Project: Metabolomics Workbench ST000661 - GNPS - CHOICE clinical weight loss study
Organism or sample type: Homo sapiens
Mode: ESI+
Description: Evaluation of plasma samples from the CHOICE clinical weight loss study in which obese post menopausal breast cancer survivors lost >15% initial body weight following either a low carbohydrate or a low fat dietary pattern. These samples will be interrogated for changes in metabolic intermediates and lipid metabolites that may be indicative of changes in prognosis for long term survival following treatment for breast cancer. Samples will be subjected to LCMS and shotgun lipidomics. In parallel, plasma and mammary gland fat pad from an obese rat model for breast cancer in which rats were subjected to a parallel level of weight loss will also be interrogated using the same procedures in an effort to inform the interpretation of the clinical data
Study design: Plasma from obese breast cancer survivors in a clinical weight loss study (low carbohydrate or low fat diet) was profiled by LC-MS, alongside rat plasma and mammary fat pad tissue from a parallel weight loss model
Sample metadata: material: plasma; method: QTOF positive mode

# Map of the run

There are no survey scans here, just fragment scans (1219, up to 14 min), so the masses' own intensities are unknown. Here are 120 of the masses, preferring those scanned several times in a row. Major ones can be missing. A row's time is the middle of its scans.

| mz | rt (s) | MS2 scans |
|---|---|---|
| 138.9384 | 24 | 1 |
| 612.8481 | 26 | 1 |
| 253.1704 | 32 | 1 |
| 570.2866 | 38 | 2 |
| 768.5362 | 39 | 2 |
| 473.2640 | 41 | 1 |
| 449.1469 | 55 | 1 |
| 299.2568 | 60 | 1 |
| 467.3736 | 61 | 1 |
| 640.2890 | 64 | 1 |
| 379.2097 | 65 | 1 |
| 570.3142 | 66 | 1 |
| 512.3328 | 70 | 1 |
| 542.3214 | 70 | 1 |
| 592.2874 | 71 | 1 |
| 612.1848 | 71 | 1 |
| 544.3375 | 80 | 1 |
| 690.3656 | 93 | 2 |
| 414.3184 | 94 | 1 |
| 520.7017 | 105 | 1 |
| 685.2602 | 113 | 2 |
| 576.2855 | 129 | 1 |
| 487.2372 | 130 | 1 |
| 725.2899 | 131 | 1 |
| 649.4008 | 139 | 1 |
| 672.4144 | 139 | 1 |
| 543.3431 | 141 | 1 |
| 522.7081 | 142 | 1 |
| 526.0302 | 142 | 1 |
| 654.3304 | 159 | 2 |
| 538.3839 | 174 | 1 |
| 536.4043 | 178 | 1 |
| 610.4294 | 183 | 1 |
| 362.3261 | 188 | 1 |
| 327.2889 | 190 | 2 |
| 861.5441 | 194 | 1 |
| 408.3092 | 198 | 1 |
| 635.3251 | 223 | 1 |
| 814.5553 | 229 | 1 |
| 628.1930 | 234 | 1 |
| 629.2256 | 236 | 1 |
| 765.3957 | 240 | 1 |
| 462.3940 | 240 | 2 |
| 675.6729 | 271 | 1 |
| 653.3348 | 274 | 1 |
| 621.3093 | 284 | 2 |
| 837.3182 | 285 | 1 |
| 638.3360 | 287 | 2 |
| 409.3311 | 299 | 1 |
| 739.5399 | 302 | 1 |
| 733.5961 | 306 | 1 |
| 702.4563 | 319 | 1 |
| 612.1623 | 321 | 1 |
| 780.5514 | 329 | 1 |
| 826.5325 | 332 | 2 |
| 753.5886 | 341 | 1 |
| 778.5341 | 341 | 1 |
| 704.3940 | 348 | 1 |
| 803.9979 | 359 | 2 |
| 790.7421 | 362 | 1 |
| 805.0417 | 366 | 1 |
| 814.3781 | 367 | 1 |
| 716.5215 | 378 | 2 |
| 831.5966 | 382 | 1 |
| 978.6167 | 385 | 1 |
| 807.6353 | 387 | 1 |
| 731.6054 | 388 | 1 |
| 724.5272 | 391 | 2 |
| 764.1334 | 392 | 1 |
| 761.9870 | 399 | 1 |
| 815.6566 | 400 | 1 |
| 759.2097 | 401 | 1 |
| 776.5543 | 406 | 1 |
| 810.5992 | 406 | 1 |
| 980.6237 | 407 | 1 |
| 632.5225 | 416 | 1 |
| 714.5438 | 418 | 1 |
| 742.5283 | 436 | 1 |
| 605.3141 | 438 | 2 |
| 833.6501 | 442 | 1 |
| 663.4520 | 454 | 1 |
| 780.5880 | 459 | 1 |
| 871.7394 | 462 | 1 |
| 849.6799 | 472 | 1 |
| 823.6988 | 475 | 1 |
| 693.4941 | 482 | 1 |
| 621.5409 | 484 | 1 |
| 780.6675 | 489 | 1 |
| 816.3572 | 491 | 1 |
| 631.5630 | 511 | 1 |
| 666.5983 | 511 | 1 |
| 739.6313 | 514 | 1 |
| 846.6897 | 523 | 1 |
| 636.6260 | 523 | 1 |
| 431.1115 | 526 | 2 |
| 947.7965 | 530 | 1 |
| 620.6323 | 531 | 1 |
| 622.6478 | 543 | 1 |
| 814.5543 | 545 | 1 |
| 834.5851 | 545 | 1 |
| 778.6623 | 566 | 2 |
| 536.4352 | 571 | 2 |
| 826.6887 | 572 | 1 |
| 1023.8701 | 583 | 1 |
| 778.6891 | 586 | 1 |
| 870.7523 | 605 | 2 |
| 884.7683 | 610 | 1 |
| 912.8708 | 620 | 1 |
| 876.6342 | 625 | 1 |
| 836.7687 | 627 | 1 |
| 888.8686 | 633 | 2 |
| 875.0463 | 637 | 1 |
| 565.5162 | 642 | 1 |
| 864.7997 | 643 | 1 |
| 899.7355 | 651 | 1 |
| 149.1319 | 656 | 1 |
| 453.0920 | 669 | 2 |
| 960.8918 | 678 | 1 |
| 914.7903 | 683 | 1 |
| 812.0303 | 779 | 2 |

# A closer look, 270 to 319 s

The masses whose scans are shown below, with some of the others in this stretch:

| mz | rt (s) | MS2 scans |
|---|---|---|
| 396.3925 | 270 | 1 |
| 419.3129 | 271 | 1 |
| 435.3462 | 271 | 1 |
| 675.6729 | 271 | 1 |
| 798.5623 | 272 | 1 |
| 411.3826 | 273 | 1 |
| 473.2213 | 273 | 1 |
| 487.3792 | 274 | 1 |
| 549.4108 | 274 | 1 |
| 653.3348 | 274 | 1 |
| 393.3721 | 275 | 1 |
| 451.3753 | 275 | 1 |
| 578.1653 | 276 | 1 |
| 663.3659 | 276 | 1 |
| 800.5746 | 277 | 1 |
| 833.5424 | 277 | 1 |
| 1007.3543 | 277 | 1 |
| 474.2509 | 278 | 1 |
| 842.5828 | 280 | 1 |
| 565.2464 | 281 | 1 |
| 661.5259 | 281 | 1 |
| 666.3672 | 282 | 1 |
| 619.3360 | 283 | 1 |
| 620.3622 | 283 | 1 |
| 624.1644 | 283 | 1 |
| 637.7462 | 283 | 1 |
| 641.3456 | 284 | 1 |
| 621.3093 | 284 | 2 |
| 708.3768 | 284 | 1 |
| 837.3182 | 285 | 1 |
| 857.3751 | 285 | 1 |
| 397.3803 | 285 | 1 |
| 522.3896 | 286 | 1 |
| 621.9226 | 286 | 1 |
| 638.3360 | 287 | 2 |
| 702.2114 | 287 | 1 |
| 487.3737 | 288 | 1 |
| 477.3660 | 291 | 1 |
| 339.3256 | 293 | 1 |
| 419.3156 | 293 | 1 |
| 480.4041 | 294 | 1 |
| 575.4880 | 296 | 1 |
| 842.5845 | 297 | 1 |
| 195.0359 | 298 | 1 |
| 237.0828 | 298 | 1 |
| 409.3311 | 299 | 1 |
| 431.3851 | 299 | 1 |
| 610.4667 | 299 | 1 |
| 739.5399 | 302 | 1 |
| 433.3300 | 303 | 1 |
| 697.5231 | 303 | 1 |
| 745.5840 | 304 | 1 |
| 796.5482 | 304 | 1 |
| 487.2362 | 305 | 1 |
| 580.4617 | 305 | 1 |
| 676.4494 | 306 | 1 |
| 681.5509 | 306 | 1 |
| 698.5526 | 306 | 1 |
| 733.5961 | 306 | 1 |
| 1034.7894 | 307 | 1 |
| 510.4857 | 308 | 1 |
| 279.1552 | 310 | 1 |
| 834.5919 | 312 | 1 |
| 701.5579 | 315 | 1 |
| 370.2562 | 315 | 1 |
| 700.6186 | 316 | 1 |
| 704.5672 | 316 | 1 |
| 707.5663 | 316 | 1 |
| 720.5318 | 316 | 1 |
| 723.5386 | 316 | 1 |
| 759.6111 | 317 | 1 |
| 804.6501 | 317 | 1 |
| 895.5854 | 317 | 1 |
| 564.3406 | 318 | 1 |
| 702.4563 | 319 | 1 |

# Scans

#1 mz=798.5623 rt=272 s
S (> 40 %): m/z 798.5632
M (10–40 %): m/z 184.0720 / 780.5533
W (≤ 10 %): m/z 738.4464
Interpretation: Probably PC 36:4;O, C44H80NO9P, as [M+H]+. This scan alone may not settle the call. (p = 0.72).
Assigned peaks:
m/z 798.5632 precursor
m/z 780.5533 C44H79NO8P+ (loss of H2O)

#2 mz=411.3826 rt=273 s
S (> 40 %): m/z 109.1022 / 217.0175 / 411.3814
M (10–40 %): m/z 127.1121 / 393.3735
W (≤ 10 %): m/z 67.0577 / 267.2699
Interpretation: Tentative composition C26H51O3+. (p = 0.58).
Assigned peaks:
m/z 411.3814 precursor
m/z 393.3735 C26H49O2+ (loss of H2O)
m/z 267.2699 C18H35O+
m/z 127.1121 C8H15O+
m/z 109.1022 C8H13+

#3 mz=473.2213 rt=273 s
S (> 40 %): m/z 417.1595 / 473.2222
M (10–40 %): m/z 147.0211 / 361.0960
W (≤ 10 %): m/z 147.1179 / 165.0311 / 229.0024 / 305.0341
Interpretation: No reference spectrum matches. Ranked ion formulas (unconfirmed): C23H39O6P2+, score 0.17. Precursor loses C4H8 to 417.1595.

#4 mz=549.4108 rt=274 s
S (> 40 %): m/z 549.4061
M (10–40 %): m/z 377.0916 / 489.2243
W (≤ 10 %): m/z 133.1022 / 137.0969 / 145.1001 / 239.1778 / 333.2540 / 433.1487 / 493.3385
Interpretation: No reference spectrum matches. No confident formula. Fragments with one fitting formula: 137.0969 C9H13O+, 133.1022 C10H13+.

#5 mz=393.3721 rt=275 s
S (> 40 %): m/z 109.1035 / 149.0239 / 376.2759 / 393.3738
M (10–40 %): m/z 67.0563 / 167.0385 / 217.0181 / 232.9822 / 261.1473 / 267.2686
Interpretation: Tentative composition C26H49O2+. This scan alone may not settle the call. Much of the strong signal is not assigned to this ion.

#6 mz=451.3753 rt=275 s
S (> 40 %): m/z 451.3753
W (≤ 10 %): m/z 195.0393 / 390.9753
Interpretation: Tentative composition C26H52NaO4+. This ion alone may not settle the call.

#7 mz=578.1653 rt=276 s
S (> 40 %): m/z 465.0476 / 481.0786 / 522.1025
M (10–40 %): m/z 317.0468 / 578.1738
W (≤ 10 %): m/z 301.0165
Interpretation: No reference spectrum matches. Ranked ion formulas (unconfirmed): C22H32N3O13S+, score 0.12. Precursor loses C4H8 to 522.1025.

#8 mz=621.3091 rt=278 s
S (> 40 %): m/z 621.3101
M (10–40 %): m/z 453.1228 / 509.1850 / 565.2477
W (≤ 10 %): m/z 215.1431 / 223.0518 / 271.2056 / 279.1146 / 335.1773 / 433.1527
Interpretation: C33H51O7P2+; most likely C33H50O7P2 as [M+H]+. No structure assigned. (p = 0.95). Likely class: Benzene and substituted derivatives.
Assigned peaks:
m/z 621.3101 precursor
m/z 565.2477 C29H43O7P2+ (loss of C4H8)
m/z 509.1850 C25H35O7P2+
m/z 453.1228 C21H27O7P2+
m/z 433.1527 C19H31O7P2+
m/z 335.1773 C19H28O3P+
m/z 279.1146 C15H20O3P+
m/z 271.2056 C19H27O+
m/z 223.0518 C11H12O3P+
m/z 215.1431 C15H19O+

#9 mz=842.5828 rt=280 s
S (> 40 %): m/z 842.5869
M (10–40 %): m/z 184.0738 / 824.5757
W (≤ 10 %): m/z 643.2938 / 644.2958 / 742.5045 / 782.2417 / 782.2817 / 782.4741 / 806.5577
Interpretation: Tentative composition C46H85NO10P+. This scan alone may not settle the call. (p = 0.64).
Assigned peaks:
m/z 842.5869 precursor
m/z 742.5045 C40H73NO9P+
m/z 184.0738 C5H15NO4P+

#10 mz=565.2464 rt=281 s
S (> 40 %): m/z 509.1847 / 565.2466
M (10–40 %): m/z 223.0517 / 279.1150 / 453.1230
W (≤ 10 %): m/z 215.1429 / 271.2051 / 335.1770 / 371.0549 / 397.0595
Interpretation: Tentative composition C29H43O7P2+. (p = 0.58).
Assigned peaks:
m/z 565.2466 precursor
m/z 509.1847 C25H35O7P2+ (loss of C4H8)
m/z 453.1230 C21H27O7P2+
m/z 397.0595 C17H19O7P2+
m/z 279.1150 C15H20O3P+
m/z 271.2051 C19H27O+
m/z 223.0517 C11H12O3P+
m/z 215.1429 C15H19O+

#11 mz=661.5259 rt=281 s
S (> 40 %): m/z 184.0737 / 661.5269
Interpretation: SM 31:1;O2, C36H73N2O6P, [M+H]+; sphingomyelin by its class-specific fragments.
Assigned peaks:
m/z 661.5269 precursor
m/z 184.0737 C5H15NO4P+

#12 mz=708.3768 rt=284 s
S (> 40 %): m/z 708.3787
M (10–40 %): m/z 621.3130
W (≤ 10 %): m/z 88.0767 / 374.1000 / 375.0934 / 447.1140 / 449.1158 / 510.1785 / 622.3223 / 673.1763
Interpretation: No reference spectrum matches. No confident formula. Fragments with one fitting formula: 88.0767 C4H10NO+.

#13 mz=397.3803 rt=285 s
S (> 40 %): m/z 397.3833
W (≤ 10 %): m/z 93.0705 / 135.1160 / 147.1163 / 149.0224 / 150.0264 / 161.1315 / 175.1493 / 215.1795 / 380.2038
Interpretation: Tentative composition C29H49+.

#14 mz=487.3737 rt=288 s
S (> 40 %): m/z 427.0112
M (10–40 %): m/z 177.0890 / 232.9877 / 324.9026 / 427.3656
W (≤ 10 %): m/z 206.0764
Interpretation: Tentative composition C31H51O4+. This scan alone may not settle the call. Much of the strong signal is not assigned to this ion.

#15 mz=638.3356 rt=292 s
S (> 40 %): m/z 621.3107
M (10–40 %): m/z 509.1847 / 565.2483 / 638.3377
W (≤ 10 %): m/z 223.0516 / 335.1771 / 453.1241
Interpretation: This mass peaks at the same time as that of scan 8, and the two masses fit one molecule, C33H50O7P2, as [M+H]+ there and [M+NH4]+ here. That would make the ion C33H54NO7P2+.
Assigned peaks:
m/z 638.3377 precursor
m/z 621.3107 C33H51O7P2+ (loss of NH3)
m/z 565.2483 C29H43O7P2+ (loss of C4H11N)
m/z 509.1847 C25H35O7P2+
m/z 453.1241 C21H27O7P2+
m/z 223.0516 C11H12O3P+
Structure candidates for C33H50O7P2 [M+NH4]+, most likely first:
0.39 CC(C)(C)c1ccc(OP2OCC3(CO2)COP(=O)(Oc2ccc(C(C)(C)C)cc2C(C)(C)C)OC3)c(C(C)(C)C)c1
0.61 not listed

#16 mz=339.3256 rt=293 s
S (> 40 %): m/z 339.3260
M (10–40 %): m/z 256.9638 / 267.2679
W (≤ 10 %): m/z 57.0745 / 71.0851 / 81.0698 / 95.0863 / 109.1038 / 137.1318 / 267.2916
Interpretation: Tentative composition C22H43O2+. This scan alone may not settle the call. (p = 0.74).
Assigned peaks:
m/z 339.3260 precursor
m/z 267.2679 C18H35O+ (loss of C4H8O)
m/z 137.1318 C10H17+
m/z 95.0863 C7H11+
m/z 81.0698 C6H9+
m/z 71.0851 C5H11+

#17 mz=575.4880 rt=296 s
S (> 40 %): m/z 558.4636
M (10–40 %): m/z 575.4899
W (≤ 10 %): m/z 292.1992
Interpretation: Tentative composition C34H63N4O3+. (p = 0.70).
Assigned peaks:
m/z 575.4899 precursor
m/z 558.4636 C34H60N3O3+ (loss of NH3)

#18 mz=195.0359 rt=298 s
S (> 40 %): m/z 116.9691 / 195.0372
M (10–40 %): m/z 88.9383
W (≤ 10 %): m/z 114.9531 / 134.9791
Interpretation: Reads as inorganic or metal-containing ion. (p = 0.80)

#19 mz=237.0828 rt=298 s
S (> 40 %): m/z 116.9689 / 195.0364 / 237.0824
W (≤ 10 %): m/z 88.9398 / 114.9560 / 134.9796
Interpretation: Reads as inorganic or metal-containing ion. (p = 0.93)

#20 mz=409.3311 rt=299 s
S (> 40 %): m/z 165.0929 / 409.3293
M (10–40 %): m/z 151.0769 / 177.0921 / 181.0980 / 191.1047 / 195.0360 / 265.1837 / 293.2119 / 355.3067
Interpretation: Tentative composition C25H45O4+. This scan alone may not settle the call.

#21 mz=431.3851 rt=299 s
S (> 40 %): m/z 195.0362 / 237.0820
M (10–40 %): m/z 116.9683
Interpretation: Tentative composition C29H51O2+. This scan alone may not settle the call. Much of the strong signal is not assigned to this ion.

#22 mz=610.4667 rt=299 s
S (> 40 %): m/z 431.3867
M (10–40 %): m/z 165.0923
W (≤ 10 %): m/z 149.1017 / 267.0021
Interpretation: Tentatively Cc1c(C)c2c(c(C)c1OC1OC(CO)C(O)C(O)C1O)CCC(C)(CCCC(C)CCCC(C)CCCC(C)C)O2 or a related isomer (C35H60O7, [M+NH4]+). This scan alone may not settle the call. (p = 0.62).
Assigned peaks:
m/z 431.3867 C29H51O2+

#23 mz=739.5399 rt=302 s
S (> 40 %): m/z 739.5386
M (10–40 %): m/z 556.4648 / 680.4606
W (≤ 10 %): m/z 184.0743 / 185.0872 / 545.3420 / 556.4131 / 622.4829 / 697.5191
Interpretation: Probably SM 34:2;O3, C39H77N2O7P, as [M+Na]+. (p = 0.86).
Assigned peaks:
m/z 739.5386 precursor
m/z 697.5191 C38H75NaO7P+ (loss of CH2N2)
m/z 680.4606 C36H68NNaO7P+ (loss of C3H9N)

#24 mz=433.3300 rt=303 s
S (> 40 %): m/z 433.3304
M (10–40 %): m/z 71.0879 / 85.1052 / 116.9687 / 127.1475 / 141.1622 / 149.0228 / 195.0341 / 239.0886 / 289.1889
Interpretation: The ion is C27H45O4+. This scan alone may not settle the call.

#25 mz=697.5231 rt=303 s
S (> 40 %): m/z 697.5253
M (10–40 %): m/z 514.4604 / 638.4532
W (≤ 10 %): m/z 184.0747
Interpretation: Lipid SM 32:1;O2 (C37H75N2O6P, [M+Na]+); chains and positions are not fixed. (p = 0.96).
Assigned peaks:
m/z 697.5253 precursor
m/z 638.4532 C34H66NNaO6P+ (loss of C3H9N)

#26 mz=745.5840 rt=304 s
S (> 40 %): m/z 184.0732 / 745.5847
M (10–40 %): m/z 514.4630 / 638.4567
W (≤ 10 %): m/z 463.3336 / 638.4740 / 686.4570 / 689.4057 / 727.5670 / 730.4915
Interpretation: A weak lead: SM 36:2;O3, C41H81N2O7P, [M+H]+. This scan alone may not settle the call. (p = 0.68).
Assigned peaks:
m/z 745.5847 precursor
m/z 184.0732 C5H15NO4P+

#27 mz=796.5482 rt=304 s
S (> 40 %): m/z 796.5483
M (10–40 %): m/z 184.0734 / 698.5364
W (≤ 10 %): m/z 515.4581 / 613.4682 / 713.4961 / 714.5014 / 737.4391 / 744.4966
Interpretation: C44H79NO9P+; most likely C44H78NO9P as [M+H]+. No structure assigned. (p = 0.72).
Assigned peaks:
m/z 796.5483 precursor
m/z 744.4966 C43H71NO7P+
m/z 515.4581 C31H64O3P+
m/z 184.0734 C5H15NO4P+

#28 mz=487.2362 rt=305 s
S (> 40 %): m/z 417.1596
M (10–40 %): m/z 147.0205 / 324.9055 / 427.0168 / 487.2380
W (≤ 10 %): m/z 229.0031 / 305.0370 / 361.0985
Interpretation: C24H41O6P2+; most likely C24H40O6P2 as [M+H]+. No structure assigned. This scan alone may not settle the call. (p = 0.72).
Assigned peaks:
m/z 487.2380 precursor
m/z 417.1596 C19H31O6P2+ (loss of C5H10)
m/z 361.0985 C15H23O6P2+
m/z 229.0031 C5H11O6P2+
m/z 147.0205 C5H8O3P+
Structure candidates for C24H40O6P2 [M+H]+, most likely first:
0.15 CC(C)(C)COP1OCC2(CO1)COP(Oc1ccc(C(C)(C)C)cc1C(C)(C)C)OC2 (in silico)
0.85 not listed

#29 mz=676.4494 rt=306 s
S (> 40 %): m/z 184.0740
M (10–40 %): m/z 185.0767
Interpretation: C35H67NO9P+; most likely C35H66NO9P as [M+H]+. No structure assigned. (p = 0.83). Likely class: Glycerophospholipids.
Assigned peaks:
m/z 184.0740 C5H15NO4P+

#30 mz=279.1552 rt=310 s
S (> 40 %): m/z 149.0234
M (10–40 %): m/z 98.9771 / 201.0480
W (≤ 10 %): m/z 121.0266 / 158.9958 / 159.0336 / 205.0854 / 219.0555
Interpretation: Reads as calcium adduct ion (CaC10H27N2O4+). (p = 0.73)

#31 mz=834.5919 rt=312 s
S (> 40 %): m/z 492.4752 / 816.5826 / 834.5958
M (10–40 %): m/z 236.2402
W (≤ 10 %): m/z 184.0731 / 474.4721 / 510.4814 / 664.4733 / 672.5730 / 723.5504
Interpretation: A weak lead: Hex2Cer 32:1;O2, C44H83NO13, [M+H]+.

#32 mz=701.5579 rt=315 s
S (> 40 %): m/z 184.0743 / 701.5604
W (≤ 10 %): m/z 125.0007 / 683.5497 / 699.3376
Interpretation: Lipid: SM 34:2;O2 (C39H77N2O6P, [M+H]+). Only the total of carbons and double bonds is known.
Assigned peaks:
m/z 701.5604 precursor
m/z 683.5497 C39H76N2O5P+ (loss of H2O)
m/z 184.0743 C5H15NO4P+
m/z 125.0007 C2H6O4P+

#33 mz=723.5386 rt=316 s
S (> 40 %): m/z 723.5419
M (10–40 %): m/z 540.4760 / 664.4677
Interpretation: Elutes with scan 32, and together they fit one molecule, C39H77N2O6P, as [M+H]+ there and [M+Na]+ here. A weak lead: SM 34:2;O2, C39H77N2O6P, [M+Na]+. (p = 0.55).
Assigned peaks:
m/z 723.5419 precursor
m/z 664.4677 C36H68NNaO6P+ (loss of C3H9N)

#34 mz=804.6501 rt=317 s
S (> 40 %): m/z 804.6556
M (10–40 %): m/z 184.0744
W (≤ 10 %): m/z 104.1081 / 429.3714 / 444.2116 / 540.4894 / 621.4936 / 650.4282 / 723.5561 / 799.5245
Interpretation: Level 3: PC 37:0 | C45H90NO8P | [M+H]+.
Assigned peaks:
m/z 804.6556 precursor
m/z 429.3714 C29H49O2+
m/z 184.0744 C5H15NO4P+
m/z 104.1081 C5H14NO+

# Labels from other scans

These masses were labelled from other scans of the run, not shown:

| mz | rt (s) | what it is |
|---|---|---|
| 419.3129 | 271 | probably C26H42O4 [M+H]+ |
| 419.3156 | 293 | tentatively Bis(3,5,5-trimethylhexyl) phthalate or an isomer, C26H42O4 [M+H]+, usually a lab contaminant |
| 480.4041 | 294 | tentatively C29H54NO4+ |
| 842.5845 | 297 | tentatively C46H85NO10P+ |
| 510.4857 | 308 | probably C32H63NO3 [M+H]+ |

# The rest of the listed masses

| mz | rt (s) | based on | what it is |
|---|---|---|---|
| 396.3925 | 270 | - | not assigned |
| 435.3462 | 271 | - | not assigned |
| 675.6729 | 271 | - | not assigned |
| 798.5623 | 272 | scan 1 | likely PC 36:4;O, C44H80NO9P [M+H]+ |
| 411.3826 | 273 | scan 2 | tentatively C26H51O3+ |
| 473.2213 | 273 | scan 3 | not assigned |
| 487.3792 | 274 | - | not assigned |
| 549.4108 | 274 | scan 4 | not assigned |
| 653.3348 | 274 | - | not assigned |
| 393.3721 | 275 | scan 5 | tentatively C26H49O2+ (the spectrum may be mixed) |
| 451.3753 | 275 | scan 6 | tentatively C26H52NaO4+ |
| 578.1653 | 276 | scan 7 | not assigned |
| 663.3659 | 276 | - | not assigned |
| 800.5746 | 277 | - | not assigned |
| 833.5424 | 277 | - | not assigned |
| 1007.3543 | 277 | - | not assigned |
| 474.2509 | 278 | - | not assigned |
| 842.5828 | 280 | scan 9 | tentatively C46H85NO10P+ |
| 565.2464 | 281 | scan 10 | tentatively C29H43O7P2+ |
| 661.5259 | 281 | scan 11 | SM 31:1;O2, C36H73N2O6P [M+H]+ |
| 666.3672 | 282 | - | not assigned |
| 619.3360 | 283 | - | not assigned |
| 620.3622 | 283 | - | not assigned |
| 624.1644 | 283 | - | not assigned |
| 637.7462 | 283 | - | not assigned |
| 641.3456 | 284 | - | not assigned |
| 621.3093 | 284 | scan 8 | probably C33H50O7P2 [M+H]+ |
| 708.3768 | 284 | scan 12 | not assigned |
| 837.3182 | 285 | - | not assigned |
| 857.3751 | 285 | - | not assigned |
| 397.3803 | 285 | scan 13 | tentatively C29H49+ |
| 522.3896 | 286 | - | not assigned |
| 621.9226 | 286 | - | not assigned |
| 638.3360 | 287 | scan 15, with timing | probably [M+NH4]+ of the molecule that gives 621.3093 (C33H50O7P2) |
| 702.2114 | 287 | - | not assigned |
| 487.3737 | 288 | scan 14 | tentatively C31H51O4+ (the spectrum may be mixed) |
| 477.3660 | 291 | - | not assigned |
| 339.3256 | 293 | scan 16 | tentatively C22H43O2+ |
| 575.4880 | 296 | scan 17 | tentatively C34H63N4O3+ |
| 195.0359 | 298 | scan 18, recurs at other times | probably an inorganic or metal-containing ion (perhaps background, or a peak's tail) |
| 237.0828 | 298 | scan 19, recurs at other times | probably an inorganic or metal-containing ion (perhaps background, or a peak's tail) |
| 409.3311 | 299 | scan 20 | tentatively C25H45O4+ |
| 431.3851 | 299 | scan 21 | tentatively C29H51O2+ (the spectrum may be mixed) |
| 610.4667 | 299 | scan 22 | tentatively Cc1c(C)c2c(c(C)c1OC1OC(CO)C(O)C(O)C1O)CCC(C)(CCCC(C)CCCC(C)CCCC(C)C)O2 or an isomer, C35H60O7 [M+NH4]+ |
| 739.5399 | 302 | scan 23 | likely SM 34:2;O3, C39H77N2O7P [M+Na]+ |
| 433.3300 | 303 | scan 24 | probably C27H45O4+ |
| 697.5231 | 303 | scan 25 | SM 32:1;O2, C37H75N2O6P [M+Na]+ |
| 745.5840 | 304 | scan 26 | tentatively SM 36:2;O3, C41H81N2O7P [M+H]+ |
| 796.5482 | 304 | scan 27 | probably C44H78NO9P [M+H]+ |
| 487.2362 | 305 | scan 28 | probably C24H40O6P2 [M+H]+ |
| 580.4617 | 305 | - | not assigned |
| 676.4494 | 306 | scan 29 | probably C35H66NO9P [M+H]+ |
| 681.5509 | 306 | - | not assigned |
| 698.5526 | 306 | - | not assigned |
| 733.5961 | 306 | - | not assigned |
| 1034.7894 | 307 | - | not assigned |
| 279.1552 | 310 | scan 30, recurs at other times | probably a calcium adduct ion (perhaps background, or a peak's tail) |
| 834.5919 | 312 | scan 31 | tentatively Hex2Cer 32:1;O2, C44H83NO13 [M+H]+ |
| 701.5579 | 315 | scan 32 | SM 34:2;O2, C39H77N2O6P [M+H]+ |
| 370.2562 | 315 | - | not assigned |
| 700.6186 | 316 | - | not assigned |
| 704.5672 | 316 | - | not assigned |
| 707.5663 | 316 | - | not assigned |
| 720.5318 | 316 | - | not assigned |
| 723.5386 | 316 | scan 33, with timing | probably [M+Na]+ of the molecule that gives 701.5579 (SM 34:2;O2) |
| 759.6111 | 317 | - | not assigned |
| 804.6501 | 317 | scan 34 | PC 37:0, C45H90NO8P [M+H]+ |
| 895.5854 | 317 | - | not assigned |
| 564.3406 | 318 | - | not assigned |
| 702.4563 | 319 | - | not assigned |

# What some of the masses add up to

- At 284 s, 2 masses probably come from one molecule, C33H50O7P2: 621.3093 [M+H]+ and 638.3360 [M+NH4]+.
- At 315 s, 2 masses probably come from one molecule, SM 34:2;O2 (C39H77N2O6P): 701.5579 [M+H]+ and 723.5386 [M+Na]+.